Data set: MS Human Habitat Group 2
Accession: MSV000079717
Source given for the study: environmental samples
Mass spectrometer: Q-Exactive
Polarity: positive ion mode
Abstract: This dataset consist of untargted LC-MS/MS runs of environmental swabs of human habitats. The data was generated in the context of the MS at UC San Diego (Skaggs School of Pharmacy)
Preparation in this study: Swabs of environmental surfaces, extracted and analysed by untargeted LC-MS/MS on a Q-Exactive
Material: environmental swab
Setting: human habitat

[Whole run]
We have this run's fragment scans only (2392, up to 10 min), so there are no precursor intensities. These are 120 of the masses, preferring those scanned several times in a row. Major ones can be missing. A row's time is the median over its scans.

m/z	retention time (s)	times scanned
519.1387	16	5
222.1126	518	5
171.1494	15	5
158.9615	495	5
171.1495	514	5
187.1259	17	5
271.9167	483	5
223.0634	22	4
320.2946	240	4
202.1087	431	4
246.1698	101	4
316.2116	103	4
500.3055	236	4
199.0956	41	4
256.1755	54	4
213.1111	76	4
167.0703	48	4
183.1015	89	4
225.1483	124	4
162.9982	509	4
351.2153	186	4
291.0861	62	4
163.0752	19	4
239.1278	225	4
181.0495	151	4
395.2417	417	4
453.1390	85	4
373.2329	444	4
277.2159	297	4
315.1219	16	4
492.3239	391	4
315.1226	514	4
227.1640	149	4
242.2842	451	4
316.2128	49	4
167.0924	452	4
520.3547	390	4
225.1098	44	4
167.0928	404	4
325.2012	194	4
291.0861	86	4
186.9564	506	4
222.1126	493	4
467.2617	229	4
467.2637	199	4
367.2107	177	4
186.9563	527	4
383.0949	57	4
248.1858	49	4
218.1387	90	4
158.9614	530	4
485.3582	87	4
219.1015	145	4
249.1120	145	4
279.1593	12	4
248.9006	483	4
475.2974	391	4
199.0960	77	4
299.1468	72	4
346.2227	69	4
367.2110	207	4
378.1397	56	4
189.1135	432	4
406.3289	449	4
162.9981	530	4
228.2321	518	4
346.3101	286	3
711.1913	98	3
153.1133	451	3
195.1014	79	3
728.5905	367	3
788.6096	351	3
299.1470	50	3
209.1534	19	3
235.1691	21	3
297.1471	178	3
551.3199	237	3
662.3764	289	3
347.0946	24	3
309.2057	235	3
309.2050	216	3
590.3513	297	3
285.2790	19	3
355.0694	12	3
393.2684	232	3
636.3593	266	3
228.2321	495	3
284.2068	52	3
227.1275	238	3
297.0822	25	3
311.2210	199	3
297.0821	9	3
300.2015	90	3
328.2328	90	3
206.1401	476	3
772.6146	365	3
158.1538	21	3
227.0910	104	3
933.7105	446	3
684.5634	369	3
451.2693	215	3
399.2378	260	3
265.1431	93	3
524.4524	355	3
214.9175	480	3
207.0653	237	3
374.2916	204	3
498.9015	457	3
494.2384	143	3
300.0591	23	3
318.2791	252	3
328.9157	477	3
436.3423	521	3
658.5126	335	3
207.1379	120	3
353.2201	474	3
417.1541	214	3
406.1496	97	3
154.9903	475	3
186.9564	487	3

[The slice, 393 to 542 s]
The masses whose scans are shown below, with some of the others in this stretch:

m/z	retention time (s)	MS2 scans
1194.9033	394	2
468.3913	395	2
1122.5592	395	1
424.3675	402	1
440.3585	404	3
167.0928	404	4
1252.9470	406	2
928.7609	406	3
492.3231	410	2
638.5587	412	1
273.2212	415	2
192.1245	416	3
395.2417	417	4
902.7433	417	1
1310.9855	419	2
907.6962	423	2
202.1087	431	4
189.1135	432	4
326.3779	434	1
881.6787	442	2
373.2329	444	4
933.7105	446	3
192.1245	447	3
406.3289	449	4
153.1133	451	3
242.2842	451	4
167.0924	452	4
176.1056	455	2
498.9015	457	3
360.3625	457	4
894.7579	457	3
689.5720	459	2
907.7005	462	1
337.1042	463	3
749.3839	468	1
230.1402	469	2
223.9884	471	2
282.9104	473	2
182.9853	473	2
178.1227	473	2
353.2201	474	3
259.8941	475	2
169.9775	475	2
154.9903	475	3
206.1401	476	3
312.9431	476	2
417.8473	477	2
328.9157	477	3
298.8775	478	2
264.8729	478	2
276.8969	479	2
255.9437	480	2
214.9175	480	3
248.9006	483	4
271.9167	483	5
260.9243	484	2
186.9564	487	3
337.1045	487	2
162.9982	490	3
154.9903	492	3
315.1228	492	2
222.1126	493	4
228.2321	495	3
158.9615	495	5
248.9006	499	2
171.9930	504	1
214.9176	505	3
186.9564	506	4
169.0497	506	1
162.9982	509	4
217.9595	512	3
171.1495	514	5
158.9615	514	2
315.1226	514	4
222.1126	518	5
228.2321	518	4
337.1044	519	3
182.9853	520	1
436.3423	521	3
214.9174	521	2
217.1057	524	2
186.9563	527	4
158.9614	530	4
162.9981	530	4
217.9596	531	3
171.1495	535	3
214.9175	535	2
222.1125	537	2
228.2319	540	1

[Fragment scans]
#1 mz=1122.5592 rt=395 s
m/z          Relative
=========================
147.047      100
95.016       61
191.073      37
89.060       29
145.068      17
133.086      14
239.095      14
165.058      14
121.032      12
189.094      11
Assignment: By mass alone: 133.086 C6H13O3+, 89.060 C4H9O2+. Possible markers: 89.060 (polyethylene glycol unit). No confident formula. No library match.

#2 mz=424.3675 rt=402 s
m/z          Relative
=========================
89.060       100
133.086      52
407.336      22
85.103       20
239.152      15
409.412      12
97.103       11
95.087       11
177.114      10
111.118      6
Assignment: By mass alone: 133.086 C6H13O3+, 89.060 C4H9O2+. Possible markers: 133.086 (polyethylene glycol unit), 89.060 (polyethylene glycol unit). No confident formula. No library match.

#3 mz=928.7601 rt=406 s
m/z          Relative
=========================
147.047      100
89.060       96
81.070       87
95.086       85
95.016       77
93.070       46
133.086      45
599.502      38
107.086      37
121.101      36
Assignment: Tentative composition C57H102NO8+.
Annotated peaks:
  599.502 = C39H67O4+
  121.101 = C9H13+
  107.086 = C8H11+
  95.086 = C7H11+
  93.070 = C7H9+
  81.070 = C6H9+

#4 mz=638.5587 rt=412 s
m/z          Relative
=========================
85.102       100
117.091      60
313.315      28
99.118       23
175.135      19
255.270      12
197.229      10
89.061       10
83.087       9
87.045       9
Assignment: By mass alone: 117.091 C6H13O2+, 85.102 C6H13+. No confident formula. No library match.

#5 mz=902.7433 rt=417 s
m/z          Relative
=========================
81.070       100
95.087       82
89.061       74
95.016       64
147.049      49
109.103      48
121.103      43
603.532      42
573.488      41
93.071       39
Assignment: Tentative composition C53H101NNaO8+. Another ion of the same compound would help confirm this.

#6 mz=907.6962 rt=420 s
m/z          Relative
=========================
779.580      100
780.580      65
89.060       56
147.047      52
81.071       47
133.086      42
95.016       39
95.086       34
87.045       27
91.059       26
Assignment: By mass alone: 133.086 C6H13O3+, 95.086 C7H11+, 89.060 C4H9O2+, 81.071 C6H9+. Possible markers: 133.086 (polyethylene glycol unit), 89.060 (polyethylene glycol unit). No confident formula. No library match.

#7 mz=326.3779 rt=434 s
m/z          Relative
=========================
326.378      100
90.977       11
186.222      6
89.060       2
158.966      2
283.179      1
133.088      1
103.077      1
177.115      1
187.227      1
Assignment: Tentative composition C22H48N+.

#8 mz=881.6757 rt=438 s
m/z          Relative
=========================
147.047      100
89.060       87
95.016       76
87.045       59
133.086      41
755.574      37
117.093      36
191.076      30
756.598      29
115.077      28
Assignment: By mass alone: 133.086 C6H13O3+, 89.060 C4H9O2+, 87.045 C4H7O2+. Possible markers: 133.086 (polyethylene glycol unit), 89.060 (polyethylene glycol unit). No confident formula. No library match.

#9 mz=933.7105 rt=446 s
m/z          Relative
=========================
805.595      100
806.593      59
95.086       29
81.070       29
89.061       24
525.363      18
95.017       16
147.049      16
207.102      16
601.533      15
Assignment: Tentative composition C48H101O16+. Another ion of the same compound would help confirm this.

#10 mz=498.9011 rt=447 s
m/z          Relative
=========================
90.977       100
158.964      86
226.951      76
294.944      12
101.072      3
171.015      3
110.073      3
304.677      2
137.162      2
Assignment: Likely salt cluster ion.

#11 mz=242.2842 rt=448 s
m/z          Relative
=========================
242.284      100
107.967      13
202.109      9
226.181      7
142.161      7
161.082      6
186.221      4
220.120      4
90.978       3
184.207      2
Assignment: The ion is C16H36N+.

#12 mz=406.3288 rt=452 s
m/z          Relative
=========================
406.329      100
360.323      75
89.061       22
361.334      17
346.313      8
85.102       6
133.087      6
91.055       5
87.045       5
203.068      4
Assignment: [M+Na]+ of C23H45NO3; a weak lead is 4-hydroxy-1-octadecylpyrrolidine-2-carboxylic acid, CCCCCCCCCCCCCCCCCCN1CC(O)CC1C(=O)O or something close to it.
Annotated peaks:
  406.329 = precursor
  360.323 = C22H43NNaO+ (loss of CH2O2)
  91.055 = C7H7+

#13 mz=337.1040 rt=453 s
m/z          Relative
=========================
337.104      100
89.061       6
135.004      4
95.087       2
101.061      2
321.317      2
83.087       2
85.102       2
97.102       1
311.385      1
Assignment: Tentative composition C18H18NaO5+. This scan alone may not settle the call.

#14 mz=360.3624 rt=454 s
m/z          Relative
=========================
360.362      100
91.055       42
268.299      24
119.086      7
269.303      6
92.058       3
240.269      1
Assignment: Likely Cetalkonium, CCCCCCCCCCCCCCCC[N+](C)(C)Cc1ccccc1 or a close isomer (C25H46N, [M]+). Likely class: Benzene and substituted derivatives.
Annotated peaks:
  360.362 = precursor
  268.299 = C18H38N+ (loss of C7H8)
  119.086 = C9H11+
  91.055 = C7H7+

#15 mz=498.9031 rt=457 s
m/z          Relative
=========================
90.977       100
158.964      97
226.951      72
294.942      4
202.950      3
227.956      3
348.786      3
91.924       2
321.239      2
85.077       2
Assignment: Likely salt cluster ion.

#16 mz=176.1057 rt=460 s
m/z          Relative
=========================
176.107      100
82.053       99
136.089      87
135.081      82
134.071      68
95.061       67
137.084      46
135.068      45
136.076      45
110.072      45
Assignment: By mass alone: 136.076 C8H10NO+, 135.081 C9H11O+, 134.071 C7H8N3+, 110.072 C5H8N3+. Possible markers: 136.076 (tyrosine immonium), 110.072 (histidine immonium). No confident formula. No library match.

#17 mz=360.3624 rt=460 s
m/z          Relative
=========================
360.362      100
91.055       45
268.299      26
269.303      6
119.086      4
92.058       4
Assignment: Likely Cetalkonium, CCCCCCCCCCCCCCCC[N+](C)(C)Cc1ccccc1 or a close isomer (C25H46N, [M]+).
Annotated peaks:
  360.362 = precursor
  268.299 = C18H38N+ (loss of C7H8)
  119.086 = C9H11+
  91.055 = C7H7+

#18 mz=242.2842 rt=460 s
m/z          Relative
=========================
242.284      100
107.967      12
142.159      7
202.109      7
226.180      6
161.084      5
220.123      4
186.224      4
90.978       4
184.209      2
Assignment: The ion is C16H36N+.

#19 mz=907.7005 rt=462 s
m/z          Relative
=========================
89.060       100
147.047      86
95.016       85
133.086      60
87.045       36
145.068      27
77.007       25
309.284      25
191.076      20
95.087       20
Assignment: By mass alone: 133.086 C6H13O3+, 89.060 C4H9O2+, 87.045 C4H7O2+. Possible markers: 133.086 (polyethylene glycol unit), 89.060 (polyethylene glycol unit). No confident formula. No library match.

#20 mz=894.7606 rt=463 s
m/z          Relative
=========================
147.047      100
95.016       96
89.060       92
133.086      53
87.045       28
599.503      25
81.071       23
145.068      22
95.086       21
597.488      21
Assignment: By mass alone: 133.086 C6H13O3+, 95.086 C7H11+, 89.060 C4H9O2+, 87.045 C4H7O2+, 81.071 C6H9+. Possible markers: 133.086 (polyethylene glycol unit), 89.060 (polyethylene glycol unit). No confident formula. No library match.

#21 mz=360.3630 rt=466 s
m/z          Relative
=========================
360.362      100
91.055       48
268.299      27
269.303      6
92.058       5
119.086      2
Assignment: Likely Cetalkonium, CCCCCCCCCCCCCCCC[N+](C)(C)Cc1ccccc1 or a close isomer (C25H46N, [M]+). Likely class: Benzene and substituted derivatives.
Annotated peaks:
  360.362 = precursor
  268.299 = C18H38N+ (loss of C7H8)
  119.086 = C9H11+
  91.055 = C7H7+

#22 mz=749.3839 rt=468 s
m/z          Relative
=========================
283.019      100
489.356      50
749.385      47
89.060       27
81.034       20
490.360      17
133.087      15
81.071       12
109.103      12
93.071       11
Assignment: Tentatively the lipid PI O-25:2;O2 (C34H63O14P, [M+Na]+).
Annotated peaks:
  749.385 = precursor
  489.356 = C28H50NaO5+
  283.019 = C6H13NaO9P+
  89.060 = C4H9O2+
  81.034 = C5H5O+

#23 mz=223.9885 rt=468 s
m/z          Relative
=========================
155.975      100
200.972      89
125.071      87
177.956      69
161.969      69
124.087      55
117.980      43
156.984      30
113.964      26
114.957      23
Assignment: Likely inorganic or metal-containing ion.

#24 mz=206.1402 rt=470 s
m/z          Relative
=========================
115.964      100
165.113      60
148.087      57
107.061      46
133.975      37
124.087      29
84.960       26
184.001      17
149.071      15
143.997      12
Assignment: The ion is C10H16N5+. This scan alone may not settle the call.

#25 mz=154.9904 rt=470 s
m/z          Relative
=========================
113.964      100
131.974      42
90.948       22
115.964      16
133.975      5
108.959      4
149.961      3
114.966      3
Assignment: Likely inorganic or metal-containing ion.

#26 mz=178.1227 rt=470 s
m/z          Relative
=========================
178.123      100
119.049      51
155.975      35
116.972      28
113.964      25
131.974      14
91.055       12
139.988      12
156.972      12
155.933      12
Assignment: Tentative composition C11H16NO+.

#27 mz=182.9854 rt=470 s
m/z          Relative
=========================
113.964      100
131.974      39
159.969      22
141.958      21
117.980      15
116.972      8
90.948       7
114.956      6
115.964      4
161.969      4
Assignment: Likely inorganic or metal-containing ion.

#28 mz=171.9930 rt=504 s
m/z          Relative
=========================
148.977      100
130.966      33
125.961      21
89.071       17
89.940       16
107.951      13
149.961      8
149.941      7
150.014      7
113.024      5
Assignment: Likely inorganic or metal-containing ion.

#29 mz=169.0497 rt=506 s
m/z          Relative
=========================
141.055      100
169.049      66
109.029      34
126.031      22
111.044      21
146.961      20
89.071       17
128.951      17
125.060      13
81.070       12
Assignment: Likely formula C8H8O4 ([M+H]+, ion C8H9O4+).
Annotated peaks:
  169.049 = precursor
  141.055 = C7H9O3+ (loss of CO)
  126.031 = C6H6O3+•
  125.060 = C7H9O2+ (loss of CO2)
  111.044 = C6H7O2+ (loss of C2H2O2)
  109.029 = C6H5O2+ (loss of C2H4O2)
  81.070 = C6H9+ (loss of C2O4)

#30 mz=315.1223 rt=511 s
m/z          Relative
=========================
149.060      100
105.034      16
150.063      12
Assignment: Likely Diethylene glycol dibenzoate, O=C(OCCOCCOC(=O)c1ccccc1)c1ccccc1 or a close isomer (C18H18O5, [M+H]+).
Candidates for C18H18O5 [M+H]+, with the chance of each:
  0.43 Diethylene glycol dibenzoate, O=C(OCCOCCOC(=O)c1ccccc1)c1ccccc1
  0.57 something else
Annotated peaks:
  149.060 = C9H9O2+ (loss of C9H10O3)
  105.034 = C7H5O+

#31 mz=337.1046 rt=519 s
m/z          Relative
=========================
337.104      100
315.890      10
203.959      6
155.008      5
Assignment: Appears at about the same time as scan 30, and the two masses fit one molecule, C18H18O5, as [M+H]+ there and [M+Na]+ here. The ion is then C18H18NaO5+.

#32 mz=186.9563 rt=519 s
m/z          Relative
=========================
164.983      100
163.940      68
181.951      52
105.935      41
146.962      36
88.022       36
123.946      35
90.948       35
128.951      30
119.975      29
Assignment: Likely inorganic or metal-containing ion.

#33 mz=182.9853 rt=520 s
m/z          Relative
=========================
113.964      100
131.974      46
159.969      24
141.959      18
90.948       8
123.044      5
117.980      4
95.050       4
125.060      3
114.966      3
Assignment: Likely inorganic or metal-containing ion.

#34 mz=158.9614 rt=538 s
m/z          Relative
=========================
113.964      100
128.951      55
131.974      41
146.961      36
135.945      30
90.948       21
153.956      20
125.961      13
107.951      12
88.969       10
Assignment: Likely salt cluster ion.

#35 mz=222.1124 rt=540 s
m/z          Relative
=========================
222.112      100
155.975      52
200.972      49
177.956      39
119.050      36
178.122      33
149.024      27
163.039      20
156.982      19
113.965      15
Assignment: Tentative composition C12H16NO3+.

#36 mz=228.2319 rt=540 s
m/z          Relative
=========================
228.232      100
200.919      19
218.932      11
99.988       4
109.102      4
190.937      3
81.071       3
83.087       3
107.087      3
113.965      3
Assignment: Likely inorganic or metal-containing ion. This scan alone may not settle the call.

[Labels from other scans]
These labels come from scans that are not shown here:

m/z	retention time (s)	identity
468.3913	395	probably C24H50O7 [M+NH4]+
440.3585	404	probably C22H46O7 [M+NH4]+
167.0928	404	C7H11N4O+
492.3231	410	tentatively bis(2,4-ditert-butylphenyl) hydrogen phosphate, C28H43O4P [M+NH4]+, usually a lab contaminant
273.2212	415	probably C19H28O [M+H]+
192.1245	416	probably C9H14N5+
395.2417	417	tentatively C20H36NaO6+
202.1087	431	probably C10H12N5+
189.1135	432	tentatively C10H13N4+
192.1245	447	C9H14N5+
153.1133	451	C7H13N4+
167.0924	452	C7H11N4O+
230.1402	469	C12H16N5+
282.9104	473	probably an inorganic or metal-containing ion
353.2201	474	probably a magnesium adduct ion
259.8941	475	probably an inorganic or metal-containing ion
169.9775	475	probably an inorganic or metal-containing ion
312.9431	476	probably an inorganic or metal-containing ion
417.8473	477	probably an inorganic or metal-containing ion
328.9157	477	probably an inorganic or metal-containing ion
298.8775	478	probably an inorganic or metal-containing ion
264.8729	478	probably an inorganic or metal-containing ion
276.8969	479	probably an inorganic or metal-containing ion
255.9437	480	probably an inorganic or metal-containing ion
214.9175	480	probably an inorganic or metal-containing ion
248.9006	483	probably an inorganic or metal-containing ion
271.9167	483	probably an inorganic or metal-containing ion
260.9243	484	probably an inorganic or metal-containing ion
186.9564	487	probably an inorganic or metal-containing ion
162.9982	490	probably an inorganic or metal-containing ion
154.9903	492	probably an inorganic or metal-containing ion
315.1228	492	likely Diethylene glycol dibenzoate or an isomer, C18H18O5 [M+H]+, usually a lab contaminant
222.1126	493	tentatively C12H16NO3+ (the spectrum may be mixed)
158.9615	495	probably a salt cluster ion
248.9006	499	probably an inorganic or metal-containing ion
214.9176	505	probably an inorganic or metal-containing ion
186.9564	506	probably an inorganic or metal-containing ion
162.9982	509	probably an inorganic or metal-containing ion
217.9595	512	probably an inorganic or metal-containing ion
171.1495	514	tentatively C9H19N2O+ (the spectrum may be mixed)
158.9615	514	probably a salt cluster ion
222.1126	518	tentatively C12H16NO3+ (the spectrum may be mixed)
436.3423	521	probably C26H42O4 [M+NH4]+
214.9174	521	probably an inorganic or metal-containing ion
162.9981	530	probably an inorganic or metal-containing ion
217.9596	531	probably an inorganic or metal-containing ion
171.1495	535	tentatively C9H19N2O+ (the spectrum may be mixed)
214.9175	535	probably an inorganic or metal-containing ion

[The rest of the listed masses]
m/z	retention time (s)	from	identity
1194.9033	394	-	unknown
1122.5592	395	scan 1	unknown
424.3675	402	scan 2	unknown
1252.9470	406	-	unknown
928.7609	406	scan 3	tentatively C57H102NO8+
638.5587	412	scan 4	unknown
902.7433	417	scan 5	tentatively C53H101NNaO8+
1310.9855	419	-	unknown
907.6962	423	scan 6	unknown
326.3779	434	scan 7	tentatively C22H48N+
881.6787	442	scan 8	unknown
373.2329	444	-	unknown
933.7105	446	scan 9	tentatively C48H101O16+
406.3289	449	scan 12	tentatively 4-hydroxy-1-octadecylpyrrolidine-2-carboxylic acid or an isomer, C23H45NO3 [M+Na]+
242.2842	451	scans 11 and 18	probably C16H36N+
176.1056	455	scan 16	unknown
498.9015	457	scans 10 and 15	probably a salt cluster ion
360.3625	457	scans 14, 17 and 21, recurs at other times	likely Cetalkonium or an isomer, C25H46N [M]+, usually a lab contaminant (perhaps background, or a peak's tail)
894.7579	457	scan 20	unknown
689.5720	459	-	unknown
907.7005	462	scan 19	unknown
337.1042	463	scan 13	tentatively C18H18NaO5+
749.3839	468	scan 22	tentatively PI O-25:2;O2, C34H63O14P [M+Na]+
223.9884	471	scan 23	probably an inorganic or metal-containing ion
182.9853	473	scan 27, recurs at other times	probably an inorganic or metal-containing ion (perhaps background, or a peak's tail)
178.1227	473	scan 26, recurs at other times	tentatively C11H16NO+ (perhaps background, or a peak's tail)
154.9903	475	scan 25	probably an inorganic or metal-containing ion
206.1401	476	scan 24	probably C10H16N5+
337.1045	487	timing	probably [M+Na]+ of the molecule that gives 315.1228 (likely Diethylene glycol dibenzoate or an isomer), usually a lab contaminant
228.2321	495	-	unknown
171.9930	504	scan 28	probably an inorganic or metal-containing ion
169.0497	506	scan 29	probably C8H8O4 [M+H]+
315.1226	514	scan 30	likely Diethylene glycol dibenzoate or an isomer, C18H18O5 [M+H]+, usually a lab contaminant
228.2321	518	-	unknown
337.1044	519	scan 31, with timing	probably [M+Na]+ of the molecule that gives 315.1226 (likely Diethylene glycol dibenzoate or an isomer), usually a lab contaminant
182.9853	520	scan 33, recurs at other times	probably an inorganic or metal-containing ion (perhaps background, or a peak's tail)
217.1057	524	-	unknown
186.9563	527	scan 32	probably an inorganic or metal-containing ion
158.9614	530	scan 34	probably a salt cluster ion
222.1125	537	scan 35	tentatively C12H16NO3+
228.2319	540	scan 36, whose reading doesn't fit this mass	unknown

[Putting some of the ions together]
- At 492 s, 2 masses probably come from one molecule, likely Diethylene glycol dibenzoate or an isomer (C18H18O5), usually a lab contaminant: 315.1228 [M+H]+ and 337.1045 [M+Na]+.
- At 514 s, 2 masses probably come from one molecule, likely Diethylene glycol dibenzoate or an isomer (C18H18O5), usually a lab contaminant: 315.1226 [M+H]+ and 337.1044 [M+Na]+.